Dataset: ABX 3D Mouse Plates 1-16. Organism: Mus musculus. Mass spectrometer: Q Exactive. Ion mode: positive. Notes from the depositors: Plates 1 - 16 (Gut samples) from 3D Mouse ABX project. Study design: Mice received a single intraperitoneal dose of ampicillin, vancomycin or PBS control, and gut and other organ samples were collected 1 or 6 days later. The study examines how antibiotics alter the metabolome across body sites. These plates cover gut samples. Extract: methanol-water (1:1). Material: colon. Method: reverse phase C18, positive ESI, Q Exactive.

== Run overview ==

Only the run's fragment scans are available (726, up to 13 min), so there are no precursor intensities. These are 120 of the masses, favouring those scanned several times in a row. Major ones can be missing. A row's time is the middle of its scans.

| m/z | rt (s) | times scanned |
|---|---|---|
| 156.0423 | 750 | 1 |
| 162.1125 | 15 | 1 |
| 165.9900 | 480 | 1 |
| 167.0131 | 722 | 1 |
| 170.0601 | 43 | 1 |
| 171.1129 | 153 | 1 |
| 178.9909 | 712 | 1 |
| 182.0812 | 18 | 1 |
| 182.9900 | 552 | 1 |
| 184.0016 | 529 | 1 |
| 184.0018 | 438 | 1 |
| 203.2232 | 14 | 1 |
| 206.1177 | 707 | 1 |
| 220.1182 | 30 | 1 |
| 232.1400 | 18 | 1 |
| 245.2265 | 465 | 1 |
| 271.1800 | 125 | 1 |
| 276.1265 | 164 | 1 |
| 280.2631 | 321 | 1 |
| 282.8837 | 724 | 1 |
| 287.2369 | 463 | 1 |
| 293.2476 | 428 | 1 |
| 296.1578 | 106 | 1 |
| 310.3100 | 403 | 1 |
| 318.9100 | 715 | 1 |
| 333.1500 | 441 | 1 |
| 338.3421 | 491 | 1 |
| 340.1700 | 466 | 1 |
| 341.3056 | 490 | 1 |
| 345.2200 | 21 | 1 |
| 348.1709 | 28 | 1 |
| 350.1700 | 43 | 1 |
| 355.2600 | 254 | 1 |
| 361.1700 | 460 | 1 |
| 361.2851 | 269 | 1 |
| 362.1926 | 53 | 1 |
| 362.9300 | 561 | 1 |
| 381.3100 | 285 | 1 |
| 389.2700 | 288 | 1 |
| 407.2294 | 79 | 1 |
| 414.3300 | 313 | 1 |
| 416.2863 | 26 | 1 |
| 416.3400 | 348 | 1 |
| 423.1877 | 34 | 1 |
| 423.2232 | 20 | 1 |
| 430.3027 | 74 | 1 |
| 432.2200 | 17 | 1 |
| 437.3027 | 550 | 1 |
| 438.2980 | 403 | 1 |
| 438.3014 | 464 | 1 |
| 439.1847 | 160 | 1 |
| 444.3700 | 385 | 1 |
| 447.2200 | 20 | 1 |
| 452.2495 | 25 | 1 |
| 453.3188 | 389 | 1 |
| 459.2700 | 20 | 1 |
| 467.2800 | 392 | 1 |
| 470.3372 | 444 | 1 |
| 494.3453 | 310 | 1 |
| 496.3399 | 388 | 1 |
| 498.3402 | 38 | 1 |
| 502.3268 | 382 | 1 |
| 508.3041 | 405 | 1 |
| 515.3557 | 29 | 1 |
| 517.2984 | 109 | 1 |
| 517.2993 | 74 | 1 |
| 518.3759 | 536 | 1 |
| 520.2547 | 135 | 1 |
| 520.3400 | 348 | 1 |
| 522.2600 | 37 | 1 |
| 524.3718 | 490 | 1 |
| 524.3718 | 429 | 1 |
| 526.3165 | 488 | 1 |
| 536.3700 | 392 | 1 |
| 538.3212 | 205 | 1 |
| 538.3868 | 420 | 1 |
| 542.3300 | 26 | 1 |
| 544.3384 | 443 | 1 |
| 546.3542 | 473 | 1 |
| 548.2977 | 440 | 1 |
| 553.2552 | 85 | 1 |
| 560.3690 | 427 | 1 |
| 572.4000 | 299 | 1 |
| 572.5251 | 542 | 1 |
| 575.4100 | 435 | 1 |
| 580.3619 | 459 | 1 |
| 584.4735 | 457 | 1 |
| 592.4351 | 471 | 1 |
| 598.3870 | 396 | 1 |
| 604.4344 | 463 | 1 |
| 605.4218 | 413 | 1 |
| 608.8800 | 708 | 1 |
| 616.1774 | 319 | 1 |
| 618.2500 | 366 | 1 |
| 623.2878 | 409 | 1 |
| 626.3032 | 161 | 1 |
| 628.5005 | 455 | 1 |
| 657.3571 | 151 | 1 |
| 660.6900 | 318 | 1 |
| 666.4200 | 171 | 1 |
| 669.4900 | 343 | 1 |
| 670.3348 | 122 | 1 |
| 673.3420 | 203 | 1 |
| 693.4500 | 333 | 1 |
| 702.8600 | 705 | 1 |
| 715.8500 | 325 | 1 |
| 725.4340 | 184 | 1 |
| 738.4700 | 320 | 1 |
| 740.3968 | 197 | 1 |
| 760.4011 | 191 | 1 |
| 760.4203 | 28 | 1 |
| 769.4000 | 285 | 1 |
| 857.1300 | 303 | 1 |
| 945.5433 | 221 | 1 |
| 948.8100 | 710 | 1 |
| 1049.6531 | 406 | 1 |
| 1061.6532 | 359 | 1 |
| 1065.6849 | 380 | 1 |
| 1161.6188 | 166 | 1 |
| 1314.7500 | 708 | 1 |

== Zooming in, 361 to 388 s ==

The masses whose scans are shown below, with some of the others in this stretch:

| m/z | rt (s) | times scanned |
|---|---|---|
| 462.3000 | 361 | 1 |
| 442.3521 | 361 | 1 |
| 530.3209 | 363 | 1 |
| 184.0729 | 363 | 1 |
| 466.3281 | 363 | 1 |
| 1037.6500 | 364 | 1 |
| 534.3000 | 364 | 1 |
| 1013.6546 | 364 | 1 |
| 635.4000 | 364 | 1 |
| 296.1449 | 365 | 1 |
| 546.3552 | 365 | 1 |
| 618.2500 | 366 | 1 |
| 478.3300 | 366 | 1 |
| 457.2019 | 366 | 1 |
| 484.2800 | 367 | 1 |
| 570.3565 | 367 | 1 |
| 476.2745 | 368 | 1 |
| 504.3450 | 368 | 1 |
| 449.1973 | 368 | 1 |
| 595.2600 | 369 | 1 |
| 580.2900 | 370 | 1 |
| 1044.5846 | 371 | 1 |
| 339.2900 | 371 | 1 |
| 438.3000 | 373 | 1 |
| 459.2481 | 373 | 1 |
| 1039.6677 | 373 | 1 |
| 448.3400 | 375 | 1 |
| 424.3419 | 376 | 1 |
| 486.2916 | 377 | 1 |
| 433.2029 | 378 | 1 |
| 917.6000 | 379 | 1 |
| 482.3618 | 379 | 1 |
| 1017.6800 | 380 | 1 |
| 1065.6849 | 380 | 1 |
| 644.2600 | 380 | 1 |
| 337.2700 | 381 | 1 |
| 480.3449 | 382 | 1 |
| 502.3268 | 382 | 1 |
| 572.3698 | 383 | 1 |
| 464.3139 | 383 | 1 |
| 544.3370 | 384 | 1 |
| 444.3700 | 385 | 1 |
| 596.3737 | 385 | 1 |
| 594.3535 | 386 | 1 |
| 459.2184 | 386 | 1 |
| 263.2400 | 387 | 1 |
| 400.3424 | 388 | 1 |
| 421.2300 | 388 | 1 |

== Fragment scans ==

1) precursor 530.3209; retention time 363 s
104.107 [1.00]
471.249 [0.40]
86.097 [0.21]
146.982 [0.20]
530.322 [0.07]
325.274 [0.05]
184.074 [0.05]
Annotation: Tentatively the lipid LPC 17:1 (C25H50NO7P, [M+Na]+).
Annotated peaks: 86.097 C5H12N+; 104.107 C5H14NO+; 146.982 C2H5NaO4P+; 325.274 C20H37O3+; 471.249 C22H41NaO7P+; 530.322 C25H50NNaO7P+ (precursor)

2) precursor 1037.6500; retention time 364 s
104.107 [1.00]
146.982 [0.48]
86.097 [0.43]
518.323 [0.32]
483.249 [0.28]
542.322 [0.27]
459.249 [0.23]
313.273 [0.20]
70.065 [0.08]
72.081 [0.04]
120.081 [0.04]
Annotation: Elutes with scan 1, and the two masses fit one molecule, C25H50NO7P, as [M+Na]+ there and [2M+Na]+ here. Tentatively the lipid LPC 17:1 (C25H50NO7P, [2M+Na]+). This ion alone may not settle the call.
Annotated peaks: 70.065 C4H8N+; 72.081 C4H10N+; 86.097 C5H12N+; 104.107 C5H14NO+; 120.081 C8H10N+; 146.982 C2H5NaO4P+; 313.273 C19H37O3+

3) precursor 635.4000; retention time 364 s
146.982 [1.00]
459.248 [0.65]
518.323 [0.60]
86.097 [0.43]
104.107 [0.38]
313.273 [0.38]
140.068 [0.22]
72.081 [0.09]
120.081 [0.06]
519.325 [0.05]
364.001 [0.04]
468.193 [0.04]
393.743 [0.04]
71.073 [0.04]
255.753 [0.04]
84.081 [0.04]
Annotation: Fragments with one fitting formula: 120.081 C8H10N+, 104.107 C5H14NO+, 86.097 C5H12N+, 72.081 C4H10N+. Commonly read as 104.107 (choline), 86.097 (leucine or isoleucine immonium), though other structures fit.

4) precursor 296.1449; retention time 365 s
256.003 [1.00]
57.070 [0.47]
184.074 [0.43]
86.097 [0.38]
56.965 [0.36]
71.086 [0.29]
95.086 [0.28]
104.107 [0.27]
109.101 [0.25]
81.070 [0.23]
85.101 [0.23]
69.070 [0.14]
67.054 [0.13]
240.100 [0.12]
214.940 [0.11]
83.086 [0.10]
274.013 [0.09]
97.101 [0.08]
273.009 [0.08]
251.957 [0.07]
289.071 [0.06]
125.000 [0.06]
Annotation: Fragments with one fitting formula: 104.107 C5H14NO+, 97.101 C7H13+, 95.086 C7H11+, 86.097 C5H12N+, 85.101 C6H13+, 83.086 C6H11+, 81.070 C6H9+, 71.086 C5H11+, 69.070 C5H9+, 67.054 C5H7+, 57.070 C4H9+. Commonly read as 104.107 (choline), though other structures fit.

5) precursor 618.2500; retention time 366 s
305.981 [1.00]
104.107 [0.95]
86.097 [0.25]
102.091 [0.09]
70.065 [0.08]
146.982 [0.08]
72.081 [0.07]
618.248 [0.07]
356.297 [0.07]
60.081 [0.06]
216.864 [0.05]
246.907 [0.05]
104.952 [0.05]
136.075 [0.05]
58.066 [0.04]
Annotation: Fragments with one fitting formula: 104.107 C5H14NO+, 86.097 C5H12N+, 72.081 C4H10N+, 70.065 C4H8N+, 60.081 C3H10N+. Commonly read as 104.107 (choline), 86.097 (leucine or isoleucine immonium), though other structures fit.

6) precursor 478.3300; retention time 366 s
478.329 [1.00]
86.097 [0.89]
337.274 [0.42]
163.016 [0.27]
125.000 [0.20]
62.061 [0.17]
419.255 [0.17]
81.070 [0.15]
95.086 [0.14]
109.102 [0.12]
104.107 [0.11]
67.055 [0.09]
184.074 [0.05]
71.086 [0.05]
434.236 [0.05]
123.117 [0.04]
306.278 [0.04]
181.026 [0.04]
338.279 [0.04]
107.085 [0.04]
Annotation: Probably LPC 16:0, C24H50NO7P, as [M+H-H2O]+.
Annotated peaks: 62.061 C2H8NO+; 67.055 C5H7+; 71.086 C5H11+; 81.070 C6H9+; 86.097 C5H12N+; 95.086 C7H11+; 104.107 C5H14NO+; 107.085 C8H11+; 109.102 C8H13+; 123.117 C9H15+; 125.000 C2H6O4P+; 163.016 C5H8O4P+; 181.026 C5H10O5P+; 184.074 C5H15NO4P+; 306.278 C20H36NO+; 337.274 C21H37O3+; 419.255 C21H40O6P+; 478.329 C24H49NO6P+ (precursor)

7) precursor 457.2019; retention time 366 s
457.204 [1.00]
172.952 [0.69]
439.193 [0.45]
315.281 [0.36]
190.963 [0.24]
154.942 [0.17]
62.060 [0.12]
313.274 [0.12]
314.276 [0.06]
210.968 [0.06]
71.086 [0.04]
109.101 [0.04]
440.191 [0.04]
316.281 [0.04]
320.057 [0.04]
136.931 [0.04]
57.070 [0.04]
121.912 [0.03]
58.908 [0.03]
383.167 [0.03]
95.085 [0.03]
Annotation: Mass differences fit H2O to 439.193. Fragments with one fitting formula: 109.101 C8H13+, 71.086 C5H11+, 62.060 C2H8NO+, 57.070 C4H9+. Tentative formulas, best first: C23H35Cl2N2O3+, score 0.09.

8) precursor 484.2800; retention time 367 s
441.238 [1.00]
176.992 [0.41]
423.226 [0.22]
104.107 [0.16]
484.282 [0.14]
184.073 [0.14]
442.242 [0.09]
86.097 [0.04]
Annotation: Tentatively the lipid LPE O-18:3 (C23H44NO6P, [M+Na]+).
Annotated peaks: 86.097 C5H12N+; 104.107 C5H14NO+; 176.992 C3H7NaO5P+; 423.226 C21H37NaO5P+; 441.238 C21H39NaO6P+; 484.282 C23H44NNaO6P+ (precursor)

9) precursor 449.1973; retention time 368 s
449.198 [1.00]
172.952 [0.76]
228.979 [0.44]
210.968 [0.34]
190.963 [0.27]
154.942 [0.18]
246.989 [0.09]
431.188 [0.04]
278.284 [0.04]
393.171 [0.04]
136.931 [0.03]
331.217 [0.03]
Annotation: Tentative formulas, best first: C22H34NaO6S+, score 0.13.

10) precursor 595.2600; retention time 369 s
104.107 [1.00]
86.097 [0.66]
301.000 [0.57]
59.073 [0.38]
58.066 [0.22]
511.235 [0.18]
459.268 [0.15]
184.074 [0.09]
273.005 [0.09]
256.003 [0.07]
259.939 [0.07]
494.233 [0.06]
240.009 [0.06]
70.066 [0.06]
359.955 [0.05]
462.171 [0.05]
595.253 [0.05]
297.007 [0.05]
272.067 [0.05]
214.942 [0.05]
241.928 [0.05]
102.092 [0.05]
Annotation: Fragments with one fitting formula: 104.107 C5H14NO+, 86.097 C5H12N+, 70.066 C4H8N+, 58.066 C3H8N+. Commonly read as 104.107 (choline), though other structures fit.

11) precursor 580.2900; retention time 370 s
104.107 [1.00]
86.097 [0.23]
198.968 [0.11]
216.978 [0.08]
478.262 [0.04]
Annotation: Fragments with one fitting formula: 104.107 C5H14NO+, 86.097 C5H12N+. Commonly read as 104.107 (choline), 86.097 (leucine or isoleucine immonium), though other structures fit. Tentative formulas, best first: C34H46NO3S2+, score 0.13; C28H47NNaO8S+, score 0.09.

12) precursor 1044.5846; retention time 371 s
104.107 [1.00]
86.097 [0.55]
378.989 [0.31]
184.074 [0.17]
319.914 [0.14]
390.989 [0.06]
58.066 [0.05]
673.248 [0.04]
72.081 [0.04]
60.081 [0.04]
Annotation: Fragments with one fitting formula: 104.107 C5H14NO+, 86.097 C5H12N+. Commonly read as 104.107 (choline), though other structures fit.

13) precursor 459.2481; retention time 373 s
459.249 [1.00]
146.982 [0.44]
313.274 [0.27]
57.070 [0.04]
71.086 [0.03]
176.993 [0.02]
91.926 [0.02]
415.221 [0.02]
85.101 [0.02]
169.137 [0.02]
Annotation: Tentatively C=COP(=O)(O)OCC(O)COC(=O)CCCCCCCCCCCCCCC or a related isomer (C21H41O7P, [M+Na]+).
Candidates for C21H41O7P [M+Na]+, with the chance of each: C=COP(=O)(O)OCC(O)COC(=O)CCCCCCCCCCCCCCC (0.25); CCCCCCCCCCCCCCCC(=O)OCC(O)COP1(=O)OCCO1 (in silico) (0.10); other (0.65)
Annotated peaks: 57.070 C4H9+; 71.086 C5H11+; 85.101 C6H13+; 146.982 C2H5NaO4P+; 176.993 C3H7NaO5P+; 313.274 C19H37O3+; 415.221 C19H37NaO6P+; 459.249 C21H41NaO7P+ (precursor)

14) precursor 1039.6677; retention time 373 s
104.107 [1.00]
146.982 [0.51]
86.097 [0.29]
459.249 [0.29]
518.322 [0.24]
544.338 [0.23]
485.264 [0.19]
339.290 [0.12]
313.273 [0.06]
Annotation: Probably LPC 18:2, C26H50NO7P, as [2M+H]+. This ion alone may not settle the call.
Annotated peaks: 86.097 C5H12N+; 104.107 C5H14NO+; 313.273 C19H37O3+; 339.290 C21H39O3+

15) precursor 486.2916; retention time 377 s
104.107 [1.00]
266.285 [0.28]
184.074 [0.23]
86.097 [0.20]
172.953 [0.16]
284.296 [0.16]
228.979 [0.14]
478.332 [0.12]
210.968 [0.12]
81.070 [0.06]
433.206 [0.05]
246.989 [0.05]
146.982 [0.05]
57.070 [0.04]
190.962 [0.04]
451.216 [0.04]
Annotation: Fragments with one fitting formula: 104.107 C5H14NO+, 86.097 C5H12N+, 81.070 C6H9+. Commonly read as 104.107 (choline), though other structures fit.

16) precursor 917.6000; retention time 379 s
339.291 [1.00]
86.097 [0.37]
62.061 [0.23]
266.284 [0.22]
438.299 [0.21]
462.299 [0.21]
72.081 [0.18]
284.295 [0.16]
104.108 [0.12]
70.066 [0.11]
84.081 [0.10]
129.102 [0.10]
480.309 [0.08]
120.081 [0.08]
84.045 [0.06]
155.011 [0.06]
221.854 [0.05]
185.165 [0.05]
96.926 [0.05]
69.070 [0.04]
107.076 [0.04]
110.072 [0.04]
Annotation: Fragments with one fitting formula: 120.081 C8H10N+, 104.108 C5H14NO+, 86.097 C5H12N+, 84.081 C5H10N+, 84.045 C4H6NO+, 72.081 C4H10N+, 70.066 C4H8N+, 62.061 C2H8NO+. Commonly read as 86.097 (leucine or isoleucine immonium), though other structures fit.

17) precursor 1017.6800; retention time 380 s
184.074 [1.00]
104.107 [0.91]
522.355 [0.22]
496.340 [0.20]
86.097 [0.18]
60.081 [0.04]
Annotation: Fragments with one fitting formula: 104.107 C5H14NO+, 86.097 C5H12N+. Commonly read as 104.107 (choline), though other structures fit.

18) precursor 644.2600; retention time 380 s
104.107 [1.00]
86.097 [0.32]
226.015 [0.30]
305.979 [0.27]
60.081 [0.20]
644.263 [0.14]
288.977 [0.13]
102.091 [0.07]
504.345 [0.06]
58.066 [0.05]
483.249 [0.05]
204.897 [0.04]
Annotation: Fragments with one fitting formula: 104.107 C5H14NO+, 102.091 C5H12NO+, 86.097 C5H12N+, 60.081 C3H10N+, 58.066 C3H8N+. Commonly read as 104.107 (choline), 86.097 (leucine or isoleucine immonium), though other structures fit.

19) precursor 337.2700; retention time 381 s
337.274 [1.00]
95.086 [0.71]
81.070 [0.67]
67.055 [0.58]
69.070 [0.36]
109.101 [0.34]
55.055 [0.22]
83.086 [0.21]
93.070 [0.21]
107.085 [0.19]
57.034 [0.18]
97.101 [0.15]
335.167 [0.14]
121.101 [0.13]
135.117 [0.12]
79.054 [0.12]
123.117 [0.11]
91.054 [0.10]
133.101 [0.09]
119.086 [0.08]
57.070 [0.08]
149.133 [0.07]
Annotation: Fragments with one fitting formula: 135.117 C10H15+, 133.101 C10H13+, 123.117 C9H15+, 121.101 C9H13+, 119.086 C9H11+, 109.101 C8H13+, 107.085 C8H11+, 97.101 C7H13+, 95.086 C7H11+, 93.070 C7H9+, 91.054 C7H7+, 83.086 C6H11+, 81.070 C6H9+, 79.054 C6H7+, 69.070 C5H9+, 67.055 C5H7+, 57.070 C4H9+, 57.034 C3H5O+, 55.055 C4H7+. Tentative formulas, best first: C16H37N2O5+, score 0.09.

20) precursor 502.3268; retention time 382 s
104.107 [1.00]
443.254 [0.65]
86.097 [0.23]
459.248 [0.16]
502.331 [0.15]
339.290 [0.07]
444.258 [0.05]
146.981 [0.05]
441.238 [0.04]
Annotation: C24H50NNaO6P+; most likely C24H50NO6P as [M+Na]+. No structure assigned. Likely class: Glycerophospholipids.
Annotated peaks: 86.097 C5H12N+; 104.107 C5H14NO+; 146.981 C2H5NaO4P+; 339.290 C21H39O3+; 443.254 C21H41NaO6P+; 502.331 C24H50NNaO6P+ (precursor)

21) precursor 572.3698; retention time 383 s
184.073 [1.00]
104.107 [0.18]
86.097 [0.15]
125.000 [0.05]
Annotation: lysophosphatidylcholine; LPC 22:4; C30H54NO7P; [M+H]+.
Annotated peaks: 86.097 C5H12N+; 104.107 C5H14NO+; 125.000 C2H6O4P+; 184.073 C5H15NO4P+

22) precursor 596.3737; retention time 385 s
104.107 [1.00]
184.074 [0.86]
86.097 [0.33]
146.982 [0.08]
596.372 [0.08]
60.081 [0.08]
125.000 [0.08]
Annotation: Tentatively the lipid LPC 24:6 (C32H54NO7P, [M+H]+).
Annotated peaks: 60.081 C3H10N+; 86.097 C5H12N+; 104.107 C5H14NO+; 125.000 C2H6O4P+; 184.074 C5H15NO4P+; 596.372 C32H55NO7P+ (precursor)

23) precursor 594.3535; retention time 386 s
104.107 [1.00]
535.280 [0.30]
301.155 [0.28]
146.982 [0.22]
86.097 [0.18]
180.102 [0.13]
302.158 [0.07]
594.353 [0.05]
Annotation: Comes out with scan 21, and together they fit one molecule, C30H54NO7P, as [M+H]+ there and [M+Na]+ here. Tentatively the lipid LPC 22:4 (C30H54NO7P, [M+Na]+).
Annotated peaks: 86.097 C5H12N+; 104.107 C5H14NO+; 146.982 C2H5NaO4P+; 180.102 C10H14NO2+; 301.155 C13H27NaO4P+; 535.280 C27H45NaO7P+; 594.353 C30H54NNaO7P+ (precursor)

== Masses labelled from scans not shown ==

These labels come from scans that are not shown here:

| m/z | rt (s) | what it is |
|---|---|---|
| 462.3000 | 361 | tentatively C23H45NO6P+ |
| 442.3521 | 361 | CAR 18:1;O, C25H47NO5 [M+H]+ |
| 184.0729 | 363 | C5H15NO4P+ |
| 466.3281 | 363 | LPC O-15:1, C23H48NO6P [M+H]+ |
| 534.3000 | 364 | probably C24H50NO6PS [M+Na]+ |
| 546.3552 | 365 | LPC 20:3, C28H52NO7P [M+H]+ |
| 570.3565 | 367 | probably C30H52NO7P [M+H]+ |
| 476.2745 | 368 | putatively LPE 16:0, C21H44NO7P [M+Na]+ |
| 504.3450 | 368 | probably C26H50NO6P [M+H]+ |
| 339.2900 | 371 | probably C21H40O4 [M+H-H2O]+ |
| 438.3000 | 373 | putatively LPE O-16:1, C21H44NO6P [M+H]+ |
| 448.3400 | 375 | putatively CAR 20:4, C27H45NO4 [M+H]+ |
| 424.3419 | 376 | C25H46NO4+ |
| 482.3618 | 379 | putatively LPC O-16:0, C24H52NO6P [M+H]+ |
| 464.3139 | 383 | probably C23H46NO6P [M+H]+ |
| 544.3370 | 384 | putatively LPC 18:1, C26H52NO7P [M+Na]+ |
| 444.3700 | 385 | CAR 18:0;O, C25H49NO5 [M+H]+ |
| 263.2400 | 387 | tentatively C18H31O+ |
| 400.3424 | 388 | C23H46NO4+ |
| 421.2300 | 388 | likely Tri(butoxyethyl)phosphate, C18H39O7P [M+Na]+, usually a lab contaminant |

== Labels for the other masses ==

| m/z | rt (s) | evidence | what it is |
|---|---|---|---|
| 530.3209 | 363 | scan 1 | tentatively LPC 17:1, C25H50NO7P [M+Na]+, often an added standard |
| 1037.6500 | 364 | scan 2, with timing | probably [2M+Na]+ of the molecule that gives 530.3209 (tentatively LPC 17:1), often an added standard |
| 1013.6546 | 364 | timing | probably [2M+Na]+ of the molecule that gives 478.3300 (likely LPC 16:0) |
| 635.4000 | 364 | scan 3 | unassigned |
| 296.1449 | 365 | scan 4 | unassigned |
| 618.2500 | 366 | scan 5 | unassigned |
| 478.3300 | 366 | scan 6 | likely LPC 16:0, C24H50NO7P [M+H-H2O]+ |
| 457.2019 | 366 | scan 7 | unassigned |
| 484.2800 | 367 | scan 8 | tentatively LPE O-18:3, C23H44NO6P [M+Na]+ |
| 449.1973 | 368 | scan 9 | unassigned |
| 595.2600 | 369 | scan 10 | unassigned |
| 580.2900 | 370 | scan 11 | unassigned |
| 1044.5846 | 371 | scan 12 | unassigned |
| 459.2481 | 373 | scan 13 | tentatively C=COP(=O)(O)OCC(O)COC(=O)CCCCCCCCCCCCCCC or an isomer, C21H41O7P [M+Na]+ |
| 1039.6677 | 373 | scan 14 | likely LPC 18:2, C26H50NO7P [2M+H]+ |
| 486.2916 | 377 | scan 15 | unassigned |
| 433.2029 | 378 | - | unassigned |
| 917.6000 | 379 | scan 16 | unassigned |
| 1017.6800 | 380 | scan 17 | unassigned |
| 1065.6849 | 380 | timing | probably [2M+Na]+ of the molecule that gives 544.3370 (putatively LPC 18:1) |
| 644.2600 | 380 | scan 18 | unassigned |
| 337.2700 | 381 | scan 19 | unassigned |
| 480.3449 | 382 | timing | probably [M+H]+ of the molecule that gives 502.3268 (C24H50NO6P) |
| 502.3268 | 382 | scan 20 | probably C24H50NO6P [M+Na]+ |
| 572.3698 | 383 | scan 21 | LPC 22:4, C30H54NO7P [M+H]+ |
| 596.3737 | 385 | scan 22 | tentatively LPC 24:6, C32H54NO7P [M+H]+ |
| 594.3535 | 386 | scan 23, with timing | probably [M+Na]+ of the molecule that gives 572.3698 (LPC 22:4) |
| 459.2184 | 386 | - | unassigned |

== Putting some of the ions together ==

- At 363 s, 2 masses probably come from one molecule, tentatively LPC 17:1 (C25H50NO7P), often an added standard: 530.3209 [M+Na]+ and 1037.6500 [2M+Na]+.
- At 366 s, 2 masses probably come from one molecule, likely LPC 16:0 (C24H50NO7P): 478.3300 [M+H-H2O]+ and 1013.6546 [2M+Na]+.
- At 382 s, 2 masses probably come from one molecule, C24H50NO6P: 502.3268 [M+Na]+ and 480.3449 [M+H]+.
- At 383 s, 2 masses probably come from one molecule, LPC 22:4 (C30H54NO7P): 572.3698 [M+H]+ and 594.3535 [M+Na]+.
- At 384 s, 2 masses probably come from one molecule, putatively LPC 18:1 (C26H52NO7P): 544.3370 [M+Na]+ and 1065.6849 [2M+Na]+.